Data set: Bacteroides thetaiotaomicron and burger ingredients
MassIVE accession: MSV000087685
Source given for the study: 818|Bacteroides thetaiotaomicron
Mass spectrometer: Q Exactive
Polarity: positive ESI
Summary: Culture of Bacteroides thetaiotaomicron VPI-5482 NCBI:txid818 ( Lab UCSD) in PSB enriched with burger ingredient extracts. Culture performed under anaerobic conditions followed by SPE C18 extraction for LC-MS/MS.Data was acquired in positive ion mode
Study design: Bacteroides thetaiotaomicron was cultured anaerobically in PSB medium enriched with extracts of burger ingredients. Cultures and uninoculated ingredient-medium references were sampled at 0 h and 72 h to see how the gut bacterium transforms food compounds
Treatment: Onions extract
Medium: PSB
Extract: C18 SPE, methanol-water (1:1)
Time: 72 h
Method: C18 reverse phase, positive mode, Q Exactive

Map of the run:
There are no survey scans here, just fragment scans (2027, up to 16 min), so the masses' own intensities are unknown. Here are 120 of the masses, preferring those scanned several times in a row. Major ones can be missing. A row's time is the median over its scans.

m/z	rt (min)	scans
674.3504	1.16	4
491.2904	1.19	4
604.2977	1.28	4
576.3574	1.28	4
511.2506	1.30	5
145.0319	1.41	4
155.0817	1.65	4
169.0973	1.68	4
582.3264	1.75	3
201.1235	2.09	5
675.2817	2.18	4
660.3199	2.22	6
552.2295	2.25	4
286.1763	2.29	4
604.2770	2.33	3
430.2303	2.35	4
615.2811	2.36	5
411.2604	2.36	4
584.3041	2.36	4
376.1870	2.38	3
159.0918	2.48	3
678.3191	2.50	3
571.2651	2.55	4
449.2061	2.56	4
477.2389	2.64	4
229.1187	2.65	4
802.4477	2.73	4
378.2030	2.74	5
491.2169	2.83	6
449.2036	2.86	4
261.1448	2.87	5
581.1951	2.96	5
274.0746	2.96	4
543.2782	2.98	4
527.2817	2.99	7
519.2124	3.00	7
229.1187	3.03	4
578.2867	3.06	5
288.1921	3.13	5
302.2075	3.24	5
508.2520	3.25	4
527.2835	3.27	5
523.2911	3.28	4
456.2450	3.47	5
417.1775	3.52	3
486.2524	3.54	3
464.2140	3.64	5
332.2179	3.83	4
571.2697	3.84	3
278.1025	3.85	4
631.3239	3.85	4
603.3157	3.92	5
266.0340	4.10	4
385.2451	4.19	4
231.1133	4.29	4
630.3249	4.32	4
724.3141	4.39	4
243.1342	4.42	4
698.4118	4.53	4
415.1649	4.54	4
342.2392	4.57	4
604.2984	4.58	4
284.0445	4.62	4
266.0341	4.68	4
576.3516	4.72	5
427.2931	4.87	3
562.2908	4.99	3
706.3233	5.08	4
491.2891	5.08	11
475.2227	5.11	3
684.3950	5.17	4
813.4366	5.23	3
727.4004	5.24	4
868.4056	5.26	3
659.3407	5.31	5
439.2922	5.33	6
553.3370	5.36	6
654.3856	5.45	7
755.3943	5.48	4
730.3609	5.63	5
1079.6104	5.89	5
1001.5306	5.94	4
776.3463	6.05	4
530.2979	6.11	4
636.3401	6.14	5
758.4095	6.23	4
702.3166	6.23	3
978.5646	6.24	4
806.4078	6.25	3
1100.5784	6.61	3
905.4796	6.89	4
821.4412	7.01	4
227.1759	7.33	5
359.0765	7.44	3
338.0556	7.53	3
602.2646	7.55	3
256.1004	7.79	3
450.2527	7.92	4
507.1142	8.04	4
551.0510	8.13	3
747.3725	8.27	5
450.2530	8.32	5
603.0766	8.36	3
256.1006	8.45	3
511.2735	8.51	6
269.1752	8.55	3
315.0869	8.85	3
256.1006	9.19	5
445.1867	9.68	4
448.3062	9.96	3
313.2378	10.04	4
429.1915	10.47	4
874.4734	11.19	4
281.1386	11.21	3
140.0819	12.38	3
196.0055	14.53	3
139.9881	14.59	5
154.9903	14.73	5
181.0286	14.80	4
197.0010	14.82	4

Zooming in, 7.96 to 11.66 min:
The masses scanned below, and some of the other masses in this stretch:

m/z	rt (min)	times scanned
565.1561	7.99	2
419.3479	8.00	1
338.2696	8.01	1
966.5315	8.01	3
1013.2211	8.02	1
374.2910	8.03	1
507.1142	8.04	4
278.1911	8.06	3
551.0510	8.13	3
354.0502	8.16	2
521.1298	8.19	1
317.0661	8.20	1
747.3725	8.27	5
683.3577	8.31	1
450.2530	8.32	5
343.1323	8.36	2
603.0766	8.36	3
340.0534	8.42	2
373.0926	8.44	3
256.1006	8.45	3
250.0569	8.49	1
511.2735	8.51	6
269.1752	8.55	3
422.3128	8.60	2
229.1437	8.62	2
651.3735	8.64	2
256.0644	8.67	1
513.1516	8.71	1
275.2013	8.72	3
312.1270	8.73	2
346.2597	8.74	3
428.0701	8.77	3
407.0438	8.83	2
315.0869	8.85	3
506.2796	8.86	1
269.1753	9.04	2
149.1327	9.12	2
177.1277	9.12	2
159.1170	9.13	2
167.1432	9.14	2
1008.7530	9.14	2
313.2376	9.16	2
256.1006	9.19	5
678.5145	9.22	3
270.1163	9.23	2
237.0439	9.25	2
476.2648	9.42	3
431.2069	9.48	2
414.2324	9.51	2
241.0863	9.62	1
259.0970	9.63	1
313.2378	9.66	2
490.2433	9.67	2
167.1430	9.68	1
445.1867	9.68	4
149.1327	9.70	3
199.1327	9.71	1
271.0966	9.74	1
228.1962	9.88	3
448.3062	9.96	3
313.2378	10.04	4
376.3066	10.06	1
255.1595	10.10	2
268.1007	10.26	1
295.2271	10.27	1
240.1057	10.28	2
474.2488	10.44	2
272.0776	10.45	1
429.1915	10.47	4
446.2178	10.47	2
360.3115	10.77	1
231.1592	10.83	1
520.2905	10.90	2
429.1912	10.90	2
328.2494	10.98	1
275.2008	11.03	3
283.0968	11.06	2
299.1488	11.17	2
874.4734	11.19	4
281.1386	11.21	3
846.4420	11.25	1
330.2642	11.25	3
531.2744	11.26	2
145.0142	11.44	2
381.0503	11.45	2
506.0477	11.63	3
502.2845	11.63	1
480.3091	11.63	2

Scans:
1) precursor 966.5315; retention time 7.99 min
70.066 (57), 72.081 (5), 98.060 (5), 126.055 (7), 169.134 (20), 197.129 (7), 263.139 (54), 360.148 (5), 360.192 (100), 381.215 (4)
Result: Fragment formulas: 360.192 C19H26N3O4+, 70.066 C4H8N+. Ion formula probably C48H72N9O12+. (p = 0.75)

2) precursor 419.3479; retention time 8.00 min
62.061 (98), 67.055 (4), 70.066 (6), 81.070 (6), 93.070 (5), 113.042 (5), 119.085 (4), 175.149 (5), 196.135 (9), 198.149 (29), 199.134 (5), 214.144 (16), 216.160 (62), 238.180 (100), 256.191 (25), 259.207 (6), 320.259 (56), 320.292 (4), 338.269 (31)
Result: Fragments with one fitting formula: 81.070 C6H9+, 70.066 C4H8N+, 62.061 C2H8NO+. Candidate ion formulas, none certain: C22H47N2O5+, score 0.08.

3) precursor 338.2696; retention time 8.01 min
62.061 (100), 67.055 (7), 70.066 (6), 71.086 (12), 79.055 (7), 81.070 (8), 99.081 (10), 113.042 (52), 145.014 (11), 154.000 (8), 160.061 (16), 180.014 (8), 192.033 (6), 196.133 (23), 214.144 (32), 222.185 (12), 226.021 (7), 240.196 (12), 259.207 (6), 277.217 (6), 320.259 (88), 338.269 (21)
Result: Neutral losses: H2O to 320.259. Assigned product ions: 320.259 C20H34NO2+, 214.144 C11H20NO3+, 62.061 C2H8NO+. A weak lead: NAE 18:3;O, C20H35NO3, [M+H]+. (p = 0.68)

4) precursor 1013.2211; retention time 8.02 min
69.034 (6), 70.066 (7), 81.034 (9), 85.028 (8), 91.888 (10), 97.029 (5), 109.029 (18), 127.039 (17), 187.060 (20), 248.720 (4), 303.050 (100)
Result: [2M+H]+ of C23H22O13; probably Quercetin-3-O-glucosyl-6''-acetate, CC(=O)OCC1OC(Oc2c(-c3ccc(O)c(O)c3)oc3cc(O)cc(O)c3c2=O)C(O)C(O)C1O or a near isomer. This ion alone may not settle the call. (p = 0.79)

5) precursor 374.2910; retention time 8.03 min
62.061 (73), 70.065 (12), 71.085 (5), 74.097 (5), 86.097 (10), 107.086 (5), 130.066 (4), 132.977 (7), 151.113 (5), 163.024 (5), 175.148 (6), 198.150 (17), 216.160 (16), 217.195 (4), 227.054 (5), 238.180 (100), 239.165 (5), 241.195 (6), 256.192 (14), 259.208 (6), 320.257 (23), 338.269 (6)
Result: Assigned ions: 198.150 C11H20NO2+, 62.061 C2H8NO+. Ion formula C20H40NO5+; adduct and structure open. (p = 0.95)

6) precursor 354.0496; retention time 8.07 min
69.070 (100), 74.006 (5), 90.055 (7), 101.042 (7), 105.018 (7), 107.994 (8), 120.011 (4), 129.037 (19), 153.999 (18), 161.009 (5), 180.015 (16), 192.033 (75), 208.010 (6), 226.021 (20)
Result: Fragment formulas: 226.021 C6H12NO4S2+, 192.033 C6H10NO4S+, 69.070 C5H9+. Ion formula probably C12H20NO5S3+. (p = 0.54)

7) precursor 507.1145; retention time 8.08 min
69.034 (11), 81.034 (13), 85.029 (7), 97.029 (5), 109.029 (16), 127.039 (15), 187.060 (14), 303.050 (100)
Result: Comes out with scan 4, and together they fit one molecule, C23H22O13, as [2M+H]+ there and [M+H]+ here. Peaks explained: 303.050 C15H11O7+, 187.060 C8H11O5+, 127.039 C6H7O3+, 109.029 C6H5O2+. Neutral formula C23H22O13 ([M+H]+); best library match Quercetin-3-O-glucosyl-6''-acetate, SMILES c1(-c2oc3cc(O)cc(O)c3c(=O)c2OC2OC(COC(C)=O)C(O)C(O)C2O)ccc(O)c(O)c1. Regioisomers cannot be ruled out by MS2.

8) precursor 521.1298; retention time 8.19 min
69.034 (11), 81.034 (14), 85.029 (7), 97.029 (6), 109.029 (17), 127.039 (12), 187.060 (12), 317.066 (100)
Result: Fragments: 317.066 C16H13O7+, 109.029 C6H5O2+. C24H25O13+; most likely C24H24O13 as [M+H]+. No structure assigned. (p = 0.99). Likely class: Flavonoids.
Ranked candidates for C24H24O13 [M+H]+:
- isorhamnetin 3-(6''-acetylgalactoside), COc1cc(-c2oc3cc(O)cc(O)c3c(=O)c2OC2OC(COC(C)=O)C(O)C(O)C2O)ccc1O, p=0.15
- something else, p=0.85

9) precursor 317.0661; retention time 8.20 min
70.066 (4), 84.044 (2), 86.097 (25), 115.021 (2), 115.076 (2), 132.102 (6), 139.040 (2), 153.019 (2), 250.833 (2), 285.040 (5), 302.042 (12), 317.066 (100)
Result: Neutral losses: CH4O to 285.040. Fragments with one fitting formula: 139.040 C7H7O3+, 132.102 C6H14NO2+, 115.076 C6H11O2+, 86.097 C5H12N+, 70.066 C4H8N+. Possible markers: 86.097 (leucine or isoleucine immonium), 70.066 (proline immonium).

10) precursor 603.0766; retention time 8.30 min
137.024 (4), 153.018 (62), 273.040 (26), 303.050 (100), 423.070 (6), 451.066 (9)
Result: Assigned ions: 303.050 C15H11O7+, 153.018 C7H5O4+. Ion formula probably C30H19O14+. (p = 0.65).
Ranked candidates for C30H18O14 [M+H]+:
- O=C1c2c(O)cc(O)cc2OC2(c3ccc(O)c(O)c3)Oc3ccc(-c4oc5cc(O)cc(O)c5c(=O)c4O)cc3OC12O, p=0.43
- O=C1c2c(O)cc(O)cc2OC2(c3ccc(O)c(O)c3)Oc3cc(-c4oc5cc(O)cc(O)c5c(=O)c4O)ccc3OC12O, p=0.09
- something else, p=0.48

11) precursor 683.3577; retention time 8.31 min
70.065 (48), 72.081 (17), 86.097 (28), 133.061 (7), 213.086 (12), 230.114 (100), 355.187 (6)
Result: Fragments with one fitting formula: 86.097 C5H12N+, 72.081 C4H10N+, 70.065 C4H8N+. Possible markers: 86.097 (leucine or isoleucine immonium), 70.065 (proline immonium).

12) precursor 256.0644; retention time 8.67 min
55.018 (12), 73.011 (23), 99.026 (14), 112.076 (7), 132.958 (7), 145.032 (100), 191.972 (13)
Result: Fragments: 145.032 C6H9O2S+, 99.026 C5H7S+, 73.011 C3H5S+. Ion formula probably C11H14NO4S+. (p = 0.53)

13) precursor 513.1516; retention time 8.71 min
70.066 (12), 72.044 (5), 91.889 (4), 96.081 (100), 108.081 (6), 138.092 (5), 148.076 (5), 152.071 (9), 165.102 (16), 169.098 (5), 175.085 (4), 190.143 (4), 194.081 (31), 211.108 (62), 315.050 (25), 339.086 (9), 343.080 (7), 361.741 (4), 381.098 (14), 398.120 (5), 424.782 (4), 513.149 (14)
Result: Fragments with one fitting formula: 165.102 C9H13N2O+, 152.071 C8H10NO2+, 108.081 C7H10N+, 96.081 C6H10N+, 70.066 C4H8N+.

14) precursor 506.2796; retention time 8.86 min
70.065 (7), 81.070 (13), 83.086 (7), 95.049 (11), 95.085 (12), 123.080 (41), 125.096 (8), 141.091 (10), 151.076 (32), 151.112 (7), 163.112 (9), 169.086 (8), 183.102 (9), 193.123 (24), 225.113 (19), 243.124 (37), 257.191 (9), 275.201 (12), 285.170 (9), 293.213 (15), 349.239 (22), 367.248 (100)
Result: Fragments with one fitting formula: 151.076 C9H11O2+, 123.080 C8H11O+, 95.085 C7H11+, 95.049 C6H7O+, 81.070 C6H9+. Candidate ion formulas, none certain: C24H46NO6P2+, score 0.20.

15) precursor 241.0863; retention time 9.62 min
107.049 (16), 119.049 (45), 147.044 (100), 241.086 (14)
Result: Assigned product ions: 147.044 C9H7O2+, 119.049 C8H7O+, 107.049 C7H7O+. Ion formula C15H13O3+; adduct and structure open. (p = 1.00)

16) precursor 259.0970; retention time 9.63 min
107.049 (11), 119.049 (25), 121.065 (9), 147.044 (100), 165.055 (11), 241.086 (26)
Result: Ion formula C15H15O4+; adduct and structure open. (p = 1.00) Likely class: Stilbenes.

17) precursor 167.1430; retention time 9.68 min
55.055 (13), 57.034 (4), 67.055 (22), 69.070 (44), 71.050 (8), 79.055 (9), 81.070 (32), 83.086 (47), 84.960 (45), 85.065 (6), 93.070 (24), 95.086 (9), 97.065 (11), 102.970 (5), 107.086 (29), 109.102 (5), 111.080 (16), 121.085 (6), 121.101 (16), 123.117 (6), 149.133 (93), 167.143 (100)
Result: Assigned ions: 149.133 C11H17+, 83.086 C6H11+, 81.070 C6H9+, 69.070 C5H9+. Ion formula C11H19O+; adduct and structure open. (p = 1.00)

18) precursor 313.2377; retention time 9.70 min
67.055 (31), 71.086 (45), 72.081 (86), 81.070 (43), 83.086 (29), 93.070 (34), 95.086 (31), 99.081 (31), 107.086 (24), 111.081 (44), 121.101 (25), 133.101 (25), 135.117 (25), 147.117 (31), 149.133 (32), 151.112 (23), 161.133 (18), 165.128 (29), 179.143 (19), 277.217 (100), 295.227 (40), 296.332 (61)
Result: Peaks explained: 277.217 C18H29O2+, 111.081 C7H11O+, 71.086 C5H11+. Ion formula C18H33O4+; adduct and structure open. (p = 1.00)

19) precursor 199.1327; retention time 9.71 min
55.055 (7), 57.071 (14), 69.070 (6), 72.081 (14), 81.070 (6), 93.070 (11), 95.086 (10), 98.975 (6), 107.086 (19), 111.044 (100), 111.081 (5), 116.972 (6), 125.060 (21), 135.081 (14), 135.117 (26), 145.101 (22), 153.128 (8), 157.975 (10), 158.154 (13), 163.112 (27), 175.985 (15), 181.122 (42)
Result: Peaks explained: 181.122 C11H17O2+, 111.044 C6H7O2+. Ion formula C11H19O3+; adduct and structure open. (p = 1.00)

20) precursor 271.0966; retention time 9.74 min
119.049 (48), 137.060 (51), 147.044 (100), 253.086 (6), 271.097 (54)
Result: Fragments: 147.044 C9H7O2+, 137.060 C8H9O2+. Ion formula C16H15O4+; adduct and structure open. (p = 1.00)

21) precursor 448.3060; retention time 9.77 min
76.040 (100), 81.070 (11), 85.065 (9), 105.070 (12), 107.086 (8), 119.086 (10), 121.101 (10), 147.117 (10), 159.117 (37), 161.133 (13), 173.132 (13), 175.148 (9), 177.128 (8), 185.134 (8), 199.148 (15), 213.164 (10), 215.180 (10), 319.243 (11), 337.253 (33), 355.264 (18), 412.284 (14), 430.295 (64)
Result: Assigned ions: 430.295 C26H40NO4+, 76.040 C2H6NO2+. Ion formula C26H42NO5+; adduct and structure open. (p = 1.00)

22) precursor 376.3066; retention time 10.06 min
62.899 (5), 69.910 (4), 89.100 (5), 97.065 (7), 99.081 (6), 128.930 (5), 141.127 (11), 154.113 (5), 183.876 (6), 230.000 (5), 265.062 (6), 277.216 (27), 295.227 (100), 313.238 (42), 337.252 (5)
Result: Fragment formulas: 313.238 C18H33O4+, 295.227 C18H31O3+. C20H42NO5+; most likely C20H38O5 as [M+NH4]+. No structure assigned. (p = 0.93)

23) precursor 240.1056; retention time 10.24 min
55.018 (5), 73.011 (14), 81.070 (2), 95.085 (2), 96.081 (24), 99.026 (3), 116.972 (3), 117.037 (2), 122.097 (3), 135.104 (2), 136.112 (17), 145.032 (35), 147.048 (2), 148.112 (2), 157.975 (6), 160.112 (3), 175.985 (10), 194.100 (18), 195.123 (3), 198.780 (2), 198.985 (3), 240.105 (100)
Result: Ion formula C12H18NO2S+; adduct and structure open. (p = 0.92) Likely class: Carboxylic acids and derivatives.

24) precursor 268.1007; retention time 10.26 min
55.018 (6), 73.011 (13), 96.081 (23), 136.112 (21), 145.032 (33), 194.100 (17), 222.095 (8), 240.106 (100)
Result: Assigned product ions: 240.106 C12H18NO2S+, 194.100 C11H16NS+, 145.032 C6H9O2S+, 136.112 C9H14N+, 96.081 C6H10N+, 73.011 C3H5S+. Formula only (level 4): C13H17NO3S, [M+H]+.

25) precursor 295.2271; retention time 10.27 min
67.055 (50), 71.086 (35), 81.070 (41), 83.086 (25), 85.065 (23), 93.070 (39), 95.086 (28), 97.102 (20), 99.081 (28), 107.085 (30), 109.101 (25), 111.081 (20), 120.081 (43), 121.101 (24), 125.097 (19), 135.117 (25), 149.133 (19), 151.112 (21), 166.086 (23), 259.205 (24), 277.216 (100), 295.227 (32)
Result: Neutral losses: H2O to 277.216, 2 H2O to 259.205. Fragments with one fitting formula: 107.085 C8H11+, 93.070 C7H9+, 81.070 C6H9+, 71.086 C5H11+, 67.055 C5H7+.

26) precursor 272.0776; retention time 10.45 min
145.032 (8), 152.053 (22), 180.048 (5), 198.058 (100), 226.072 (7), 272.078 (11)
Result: C12H18NO2S2+; most likely C12H17NO2S2 as [M+H]+. No structure assigned. (p = 0.82)

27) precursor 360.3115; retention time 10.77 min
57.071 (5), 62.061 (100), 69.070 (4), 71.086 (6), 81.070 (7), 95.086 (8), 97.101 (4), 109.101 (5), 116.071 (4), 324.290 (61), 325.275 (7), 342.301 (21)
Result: Peaks explained: 342.301 C20H40NO3+, 325.275 C20H37O3+, 324.290 C20H38NO2+, 95.086 C7H11+, 81.070 C6H9+, 62.061 C2H8NO+. C20H42NO4+; most likely C20H41NO4 as [M+H]+. No structure assigned. (p = 0.99).
Ranked candidates for C20H41NO4 [M+H]+:
- 9,10-dihydroxy-N-(2-hydroxyethyl)octadecanamide, CCCCCCCCC(O)C(O)CCCCCCCC(=O)NCCO, p=0.11
- something else, p=0.89

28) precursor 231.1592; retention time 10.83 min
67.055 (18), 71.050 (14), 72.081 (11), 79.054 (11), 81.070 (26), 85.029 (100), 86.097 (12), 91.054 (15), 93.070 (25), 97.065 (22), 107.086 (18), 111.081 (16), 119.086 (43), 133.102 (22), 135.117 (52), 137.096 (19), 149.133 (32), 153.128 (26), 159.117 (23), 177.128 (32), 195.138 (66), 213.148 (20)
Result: Peaks explained: 195.138 C12H19O2+, 135.117 C10H15+, 119.086 C9H11+, 85.029 C4H5O2+. Level 4: C12H22O4 | [M+H]+.

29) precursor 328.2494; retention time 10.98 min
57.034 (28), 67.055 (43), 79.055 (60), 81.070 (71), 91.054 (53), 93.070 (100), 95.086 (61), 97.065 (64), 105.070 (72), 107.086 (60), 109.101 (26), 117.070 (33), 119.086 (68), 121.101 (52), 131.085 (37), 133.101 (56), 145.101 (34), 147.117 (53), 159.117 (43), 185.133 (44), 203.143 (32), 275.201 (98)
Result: Assigned product ions: 275.201 C18H27O2+, 93.070 C7H9+. C18H34NO4+; most likely C18H30O4 as [M+NH4]+. No structure assigned. (p = 0.94)

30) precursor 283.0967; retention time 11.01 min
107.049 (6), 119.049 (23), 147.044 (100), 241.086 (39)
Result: Fragments: 241.086 C15H13O3+, 147.044 C9H7O2+, 119.049 C8H7O+, 107.049 C7H7O+. Ion formula C17H15O4+; adduct and structure open. (p = 1.00)

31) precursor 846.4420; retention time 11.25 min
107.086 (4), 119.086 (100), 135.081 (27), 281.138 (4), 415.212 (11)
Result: Fragments with one fitting formula: 135.081 C9H11O+, 119.086 C9H11+.

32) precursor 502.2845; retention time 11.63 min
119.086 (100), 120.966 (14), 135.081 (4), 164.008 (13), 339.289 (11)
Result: Fragments with one fitting formula: 119.086 C9H11+. Candidate ion formulas, none certain: C25H44NO7S+, score 0.12.

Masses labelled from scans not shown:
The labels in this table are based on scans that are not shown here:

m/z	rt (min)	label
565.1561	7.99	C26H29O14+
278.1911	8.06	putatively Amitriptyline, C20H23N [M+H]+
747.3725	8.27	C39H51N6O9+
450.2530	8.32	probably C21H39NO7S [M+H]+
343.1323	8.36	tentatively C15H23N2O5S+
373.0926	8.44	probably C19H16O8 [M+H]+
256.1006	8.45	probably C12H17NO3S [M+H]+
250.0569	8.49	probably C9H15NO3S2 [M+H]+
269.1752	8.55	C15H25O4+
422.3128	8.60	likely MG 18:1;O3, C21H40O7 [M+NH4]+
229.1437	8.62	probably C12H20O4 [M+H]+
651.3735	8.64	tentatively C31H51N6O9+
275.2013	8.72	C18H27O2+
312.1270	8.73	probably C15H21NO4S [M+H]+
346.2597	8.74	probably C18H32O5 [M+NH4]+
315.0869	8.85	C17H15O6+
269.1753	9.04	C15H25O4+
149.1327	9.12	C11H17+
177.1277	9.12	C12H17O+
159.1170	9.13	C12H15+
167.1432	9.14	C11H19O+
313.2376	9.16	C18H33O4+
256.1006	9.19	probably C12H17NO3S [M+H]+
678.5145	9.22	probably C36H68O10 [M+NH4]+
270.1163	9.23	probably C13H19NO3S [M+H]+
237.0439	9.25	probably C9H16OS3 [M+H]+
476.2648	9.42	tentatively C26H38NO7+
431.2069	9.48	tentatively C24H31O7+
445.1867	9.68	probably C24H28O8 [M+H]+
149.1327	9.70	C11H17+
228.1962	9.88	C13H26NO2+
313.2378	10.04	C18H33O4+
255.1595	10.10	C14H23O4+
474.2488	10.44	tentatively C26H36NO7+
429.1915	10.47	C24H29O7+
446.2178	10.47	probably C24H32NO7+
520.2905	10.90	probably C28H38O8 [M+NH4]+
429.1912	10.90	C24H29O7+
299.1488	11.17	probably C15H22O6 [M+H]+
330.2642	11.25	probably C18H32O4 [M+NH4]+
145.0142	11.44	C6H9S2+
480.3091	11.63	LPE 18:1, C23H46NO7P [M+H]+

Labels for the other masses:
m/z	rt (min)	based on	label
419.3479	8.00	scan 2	not assigned
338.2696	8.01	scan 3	tentatively NAE 18:3;O, C20H35NO3 [M+H]+
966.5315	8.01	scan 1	tentatively C48H72N9O12+
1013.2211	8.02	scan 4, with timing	probably [2M+H]+ of the molecule that gives 507.1142 (putatively Quercetin-3-O-glucosyl-6''-acetate or an isomer)
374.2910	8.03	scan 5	C20H40NO5+
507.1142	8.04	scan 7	putatively Quercetin-3-O-glucosyl-6''-acetate or an isomer, C23H22O13 [M+H]+
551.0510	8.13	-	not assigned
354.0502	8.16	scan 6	tentatively C12H20NO5S3+
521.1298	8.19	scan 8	probably C24H24O13 [M+H]+
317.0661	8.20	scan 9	not assigned
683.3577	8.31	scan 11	not assigned
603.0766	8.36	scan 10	tentatively C30H19O14+
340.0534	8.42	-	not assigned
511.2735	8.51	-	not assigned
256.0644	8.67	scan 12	tentatively C11H14NO4S+
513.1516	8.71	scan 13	not assigned
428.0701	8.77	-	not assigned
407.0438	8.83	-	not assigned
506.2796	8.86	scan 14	not assigned
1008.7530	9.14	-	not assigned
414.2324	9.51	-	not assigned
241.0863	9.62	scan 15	C15H13O3+
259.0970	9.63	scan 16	C15H15O4+
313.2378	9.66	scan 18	C18H33O4+
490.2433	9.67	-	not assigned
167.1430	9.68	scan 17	C11H19O+
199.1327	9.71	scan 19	C11H19O3+
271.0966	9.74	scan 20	C16H15O4+
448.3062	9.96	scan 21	C26H42NO5+
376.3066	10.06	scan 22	probably C20H38O5 [M+NH4]+
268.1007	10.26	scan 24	probably C13H17NO3S [M+H]+
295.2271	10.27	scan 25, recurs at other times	not assigned (perhaps background, or a peak's tail)
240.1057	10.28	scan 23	C12H18NO2S+
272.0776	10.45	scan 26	probably C12H17NO2S2 [M+H]+
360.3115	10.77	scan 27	probably C20H41NO4 [M+H]+
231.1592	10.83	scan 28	probably C12H22O4 [M+H]+
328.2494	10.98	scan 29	probably C18H30O4 [M+NH4]+
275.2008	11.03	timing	probably [M+H-2H2O]+ of the molecule that gives 328.2494 (C18H30O4)
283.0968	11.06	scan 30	C17H15O4+
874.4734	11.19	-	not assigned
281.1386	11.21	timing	probably [M+H-H2O]+ of the molecule that gives 299.1488 (C15H22O6)
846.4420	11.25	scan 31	not assigned
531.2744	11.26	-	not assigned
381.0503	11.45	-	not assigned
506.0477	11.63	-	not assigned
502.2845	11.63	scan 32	not assigned

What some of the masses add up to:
- At 8.04 min, 2 masses probably come from one molecule, putatively Quercetin-3-O-glucosyl-6''-acetate or an isomer (C23H22O13): 507.1142 [M+H]+ and 1013.2211 [2M+H]+.
- At 10.98 min, 2 masses probably come from one molecule, C18H30O4: 328.2494 [M+NH4]+ and 275.2008 [M+H-2H2O]+.
- At 11.17 min, 2 masses probably come from one molecule, C15H22O6: 299.1488 [M+H]+ and 281.1386 [M+H-H2O]+.